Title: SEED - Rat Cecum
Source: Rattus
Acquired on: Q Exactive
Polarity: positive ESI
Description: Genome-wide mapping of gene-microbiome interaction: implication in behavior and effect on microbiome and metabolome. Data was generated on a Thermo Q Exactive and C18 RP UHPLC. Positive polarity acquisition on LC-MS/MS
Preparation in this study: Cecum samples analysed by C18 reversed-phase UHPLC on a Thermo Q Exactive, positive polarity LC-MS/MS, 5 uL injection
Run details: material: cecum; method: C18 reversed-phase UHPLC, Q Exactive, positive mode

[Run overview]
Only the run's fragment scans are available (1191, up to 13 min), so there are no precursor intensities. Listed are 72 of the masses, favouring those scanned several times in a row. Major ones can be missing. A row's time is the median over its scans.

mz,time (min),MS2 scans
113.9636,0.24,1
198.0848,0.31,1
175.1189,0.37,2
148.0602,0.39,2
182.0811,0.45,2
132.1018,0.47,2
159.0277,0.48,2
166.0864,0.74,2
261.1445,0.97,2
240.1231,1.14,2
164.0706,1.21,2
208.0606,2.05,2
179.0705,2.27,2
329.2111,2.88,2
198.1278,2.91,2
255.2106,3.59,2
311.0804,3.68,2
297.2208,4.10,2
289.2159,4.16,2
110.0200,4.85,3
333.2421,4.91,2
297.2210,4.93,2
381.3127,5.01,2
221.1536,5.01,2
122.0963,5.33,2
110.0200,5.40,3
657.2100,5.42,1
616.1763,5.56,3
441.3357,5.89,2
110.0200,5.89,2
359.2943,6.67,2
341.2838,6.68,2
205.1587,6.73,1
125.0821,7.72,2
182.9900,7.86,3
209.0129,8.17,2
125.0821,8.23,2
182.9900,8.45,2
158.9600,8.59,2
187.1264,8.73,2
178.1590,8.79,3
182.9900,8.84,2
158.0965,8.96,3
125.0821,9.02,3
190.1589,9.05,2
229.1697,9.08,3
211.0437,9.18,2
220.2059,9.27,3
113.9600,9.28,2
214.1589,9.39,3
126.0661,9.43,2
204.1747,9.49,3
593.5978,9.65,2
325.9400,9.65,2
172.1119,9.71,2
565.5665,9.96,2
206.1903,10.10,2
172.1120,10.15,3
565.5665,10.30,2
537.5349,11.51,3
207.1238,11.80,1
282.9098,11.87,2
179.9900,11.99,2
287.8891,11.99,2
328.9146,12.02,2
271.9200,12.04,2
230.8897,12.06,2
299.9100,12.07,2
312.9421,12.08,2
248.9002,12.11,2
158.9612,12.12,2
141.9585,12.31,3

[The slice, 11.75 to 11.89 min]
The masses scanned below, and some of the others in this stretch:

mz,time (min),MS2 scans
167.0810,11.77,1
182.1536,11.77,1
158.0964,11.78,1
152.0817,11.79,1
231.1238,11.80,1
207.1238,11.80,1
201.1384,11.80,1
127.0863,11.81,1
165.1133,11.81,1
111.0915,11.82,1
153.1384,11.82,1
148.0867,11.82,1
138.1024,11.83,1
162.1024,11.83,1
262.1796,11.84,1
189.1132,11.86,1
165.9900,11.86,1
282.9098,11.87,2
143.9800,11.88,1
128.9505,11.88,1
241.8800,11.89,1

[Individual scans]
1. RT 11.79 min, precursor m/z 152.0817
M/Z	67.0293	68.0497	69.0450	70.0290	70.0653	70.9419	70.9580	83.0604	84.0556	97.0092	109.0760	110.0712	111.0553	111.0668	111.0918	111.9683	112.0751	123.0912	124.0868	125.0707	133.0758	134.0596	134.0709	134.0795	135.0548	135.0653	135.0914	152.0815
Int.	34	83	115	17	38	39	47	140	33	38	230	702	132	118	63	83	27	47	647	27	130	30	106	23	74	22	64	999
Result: Ion formula C7H10N3O+; adduct and structure open. Estimated probability 1.00.
Assigned peaks: m/z 152.0815 C7H10N3O+ (precursor) | m/z 135.0548 C7H7N2O+ loss of NH3 | m/z 134.0709 C7H8N3+ loss of H2O | m/z 124.0868 C6H10N3+ loss of CO | m/z 111.0553 C5H7N2O+ loss of C2H3N | m/z 110.0712 C5H8N3+ loss of C2H2O | m/z 109.0760 C6H9N2+ loss of HNCO | m/z 84.0556 C3H6N3+ loss of C4H4O | m/z 83.0604 C4H7N2+ loss of C3H3NO | m/z 70.0653 C4H8N+ loss of C3H2N2O | m/z 69.0450 C3H5N2+ loss of C4H5NO | m/z 68.0497 C4H6N+ loss of C3H4N2O | m/z 67.0293 C3H3N2+ loss of C4H7NO

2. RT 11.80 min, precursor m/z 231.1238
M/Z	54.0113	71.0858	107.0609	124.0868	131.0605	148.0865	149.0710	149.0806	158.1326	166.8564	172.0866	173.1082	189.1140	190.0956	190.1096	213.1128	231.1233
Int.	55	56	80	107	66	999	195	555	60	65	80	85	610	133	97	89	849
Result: Ion formula C12H15N4O+; adduct and structure open. Estimated probability 0.99.
Assigned peaks: m/z 231.1233 C12H15N4O+ (precursor) | m/z 213.1128 C12H13N4+ loss of H2O | m/z 189.1140 C10H13N4+ loss of C2H2O | m/z 173.1082 C11H13N2+ loss of CH2N2O | m/z 172.0866 C10H10N3+ loss of C2H5NO | m/z 149.0710 C8H9N2O+ loss of C4H6N2 | m/z 148.0865 C8H10N3+ loss of C4H5NO | m/z 131.0605 C8H7N2+ | m/z 124.0868 C6H10N3+ | m/z 107.0609 C6H7N2+ | m/z 71.0858 C5H11+

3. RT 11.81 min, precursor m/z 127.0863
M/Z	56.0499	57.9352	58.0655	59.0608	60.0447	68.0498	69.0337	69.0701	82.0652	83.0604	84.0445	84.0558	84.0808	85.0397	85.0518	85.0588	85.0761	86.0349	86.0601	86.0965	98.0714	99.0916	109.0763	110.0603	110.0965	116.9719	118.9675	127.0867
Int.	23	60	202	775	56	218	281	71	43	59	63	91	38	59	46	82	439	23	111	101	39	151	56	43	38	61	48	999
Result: Ion C6H11N2O+, likely [M+H]+ of C6H10N2O; structure open. Estimated probability 0.90.
Assigned peaks: m/z 127.0867 C6H11N2O+ (precursor) | m/z 110.0603 C6H8NO+ loss of NH3 | m/z 109.0763 C6H9N2+ loss of H2O | m/z 99.0916 C5H11N2+ loss of CO | m/z 86.0601 C4H8NO+ loss of C2H3N | m/z 85.0761 C4H9N2+ loss of C2H2O | m/z 85.0397 C3H5N2O+ loss of C3H6 | m/z 84.0808 C5H10N+ loss of HNCO | m/z 84.0445 C4H6NO+ loss of C2H5N | m/z 83.0604 C4H7N2+ loss of C2H4O | m/z 82.0652 C5H8N+ loss of CH3NO | m/z 69.0701 C5H9+ loss of CH2N2O | m/z 69.0337 C4H5O+ loss of C2H6N2 | m/z 68.0498 C4H6N+ loss of C2H5NO | m/z 60.0447 C2H6NO+ loss of C4H5N | m/z 59.0608 C2H7N2+ loss of C4H4O | m/z 58.0655 C3H8N+ loss of C3H3NO
Structure candidates for C6H10N2O [M+H]+, most likely first: 0.45 2,4-dimethyl-4,5-dihydro-1H-pyrimidin-6-one, CC1=NC(C)CC(=O)N1 | 0.06 2-methyl-1,4,5,6-tetrahydro-1,3-diazepin-7-one, CC1=NCCCC(=O)N1 | 0.49 not listed

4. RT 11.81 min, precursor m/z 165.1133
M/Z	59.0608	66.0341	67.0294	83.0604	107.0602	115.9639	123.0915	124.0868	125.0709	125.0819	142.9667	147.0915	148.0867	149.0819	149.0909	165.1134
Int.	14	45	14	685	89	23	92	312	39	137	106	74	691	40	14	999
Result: Ion formula C8H13N4+; adduct and structure open. Estimated probability 1.00.
Assigned peaks: m/z 165.1134 C8H13N4+ (precursor) | m/z 149.0819 C7H9N4+ loss of CH4 | m/z 148.0867 C8H10N3+ loss of NH3 | m/z 125.0819 C5H9N4+ loss of C3H4 | m/z 124.0868 C6H10N3+ loss of C2H3N | m/z 123.0915 C7H11N2+ loss of CH2N2 | m/z 107.0602 C6H7N2+ loss of C2H6N2 | m/z 83.0604 C4H7N2+ loss of C4H6N2 | m/z 66.0341 C4H4N+ loss of C4H9N3

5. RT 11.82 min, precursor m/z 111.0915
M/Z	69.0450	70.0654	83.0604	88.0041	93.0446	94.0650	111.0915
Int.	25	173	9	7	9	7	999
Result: Ion formula C6H11N2+; adduct and structure open. Estimated probability 1.00.
Assigned peaks: m/z 111.0915 C6H11N2+ (precursor) | m/z 83.0604 C4H7N2+ loss of C2H4 | m/z 70.0654 C4H8N+ loss of C2H3N | m/z 69.0450 C3H5N2+ loss of C3H6

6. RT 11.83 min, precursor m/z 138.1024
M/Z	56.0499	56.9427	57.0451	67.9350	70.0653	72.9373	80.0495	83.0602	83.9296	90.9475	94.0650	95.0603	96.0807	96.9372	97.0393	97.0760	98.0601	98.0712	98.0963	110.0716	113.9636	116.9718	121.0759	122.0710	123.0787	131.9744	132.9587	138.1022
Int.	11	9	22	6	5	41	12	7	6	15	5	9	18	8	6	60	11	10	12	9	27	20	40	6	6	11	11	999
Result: Ion formula C7H12N3+; adduct and structure open. Estimated probability 0.99.
Assigned peaks: m/z 138.1022 C7H12N3+ (precursor) | m/z 122.0710 C6H8N3+ loss of CH4 | m/z 121.0759 C7H9N2+ loss of NH3 | m/z 110.0716 C5H8N3+ loss of C2H4 | m/z 98.0963 C6H12N+ loss of CN2 | m/z 98.0712 C4H8N3+ loss of C3H4 | m/z 97.0760 C5H9N2+ loss of C2H3N | m/z 96.0807 C6H10N+ loss of CH2N2 | m/z 95.0603 C5H7N2+ loss of C2H5N | m/z 94.0650 C6H8N+ loss of CH4N2 | m/z 83.0602 C4H7N2+ loss of C3H5N | m/z 80.0495 C5H6N+ loss of C2H6N2 | m/z 70.0653 C4H8N+ loss of C3H4N2 | m/z 57.0451 C2H5N2+ loss of C5H7N | m/z 56.0499 C3H6N+ loss of C4H6N2

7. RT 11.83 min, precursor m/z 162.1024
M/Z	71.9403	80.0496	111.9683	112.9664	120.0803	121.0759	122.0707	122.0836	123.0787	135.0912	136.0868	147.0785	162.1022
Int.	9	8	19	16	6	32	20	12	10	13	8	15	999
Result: Ion formula C9H12N3+; adduct and structure open. Estimated probability 0.96.
Assigned peaks: m/z 162.1022 C9H12N3+ (precursor) | m/z 147.0785 C8H9N3+• | m/z 136.0868 C7H10N3+ loss of C2H2 | m/z 135.0912 C8H11N2+ loss of HCN | m/z 122.0836 C7H10N2+• | m/z 122.0707 C6H8N3+ loss of C3H4 | m/z 121.0759 C7H9N2+ loss of C2H3N | m/z 120.0803 C8H10N+ loss of CH2N2 | m/z 80.0496 C5H6N+ loss of C4H6N2

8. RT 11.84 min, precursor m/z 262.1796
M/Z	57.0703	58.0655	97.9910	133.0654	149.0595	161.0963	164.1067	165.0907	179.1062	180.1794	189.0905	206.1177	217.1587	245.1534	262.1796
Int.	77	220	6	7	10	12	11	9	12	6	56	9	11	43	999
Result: Ion formula C16H24NO2+; adduct and structure open. Estimated probability 1.00.
Assigned peaks: m/z 262.1796 C16H24NO2+ (precursor) | m/z 245.1534 C16H21O2+ loss of NH3 | m/z 217.1587 C15H21O+ loss of CH3NO | m/z 206.1177 C12H16NO2+ loss of C4H8 | m/z 189.0905 C12H13O2+ loss of C4H11N | m/z 179.1062 C11H15O2+ loss of C5H9N | m/z 165.0907 C10H13O2+ loss of C6H11N | m/z 164.1067 C10H14NO+ loss of C6H10O | m/z 161.0963 C11H13O+ | m/z 149.0595 C9H9O2+ | m/z 58.0655 C3H8N+ | m/z 57.0703 C4H9+

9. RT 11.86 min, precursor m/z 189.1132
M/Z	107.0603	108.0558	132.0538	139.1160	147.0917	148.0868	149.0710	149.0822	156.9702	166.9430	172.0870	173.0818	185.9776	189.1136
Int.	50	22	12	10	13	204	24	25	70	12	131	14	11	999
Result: Ion formula C10H13N4+; adduct and structure open. Estimated probability 1.00.
Assigned peaks: m/z 189.1136 C10H13N4+ (precursor) | m/z 173.0818 C9H9N4+ loss of CH4 | m/z 172.0870 C10H10N3+ loss of NH3 | m/z 149.0822 C7H9N4+ loss of C3H4 | m/z 148.0868 C8H10N3+ loss of C2H3N | m/z 147.0917 C9H11N2+ loss of CH2N2 | m/z 108.0558 C5H6N3+ loss of C5H7N | m/z 107.0603 C6H7N2+ loss of C4H6N2

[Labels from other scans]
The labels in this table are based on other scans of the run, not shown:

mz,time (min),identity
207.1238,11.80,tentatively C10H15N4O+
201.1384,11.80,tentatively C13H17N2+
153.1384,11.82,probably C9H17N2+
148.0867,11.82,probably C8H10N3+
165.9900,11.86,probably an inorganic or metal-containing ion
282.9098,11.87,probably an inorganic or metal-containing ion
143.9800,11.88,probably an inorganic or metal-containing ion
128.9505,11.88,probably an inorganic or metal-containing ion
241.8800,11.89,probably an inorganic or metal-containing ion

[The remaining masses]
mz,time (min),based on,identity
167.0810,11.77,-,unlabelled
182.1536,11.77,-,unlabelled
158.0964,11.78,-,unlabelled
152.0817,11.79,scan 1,C7H10N3O+
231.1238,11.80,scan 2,C12H15N4O+
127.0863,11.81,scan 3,probably C6H10N2O [M+H]+
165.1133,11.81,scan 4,C8H13N4+
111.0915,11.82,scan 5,C6H11N2+
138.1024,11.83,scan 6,C7H12N3+
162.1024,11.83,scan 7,C9H12N3+
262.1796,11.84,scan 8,C16H24NO2+
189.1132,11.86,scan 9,C10H13N4+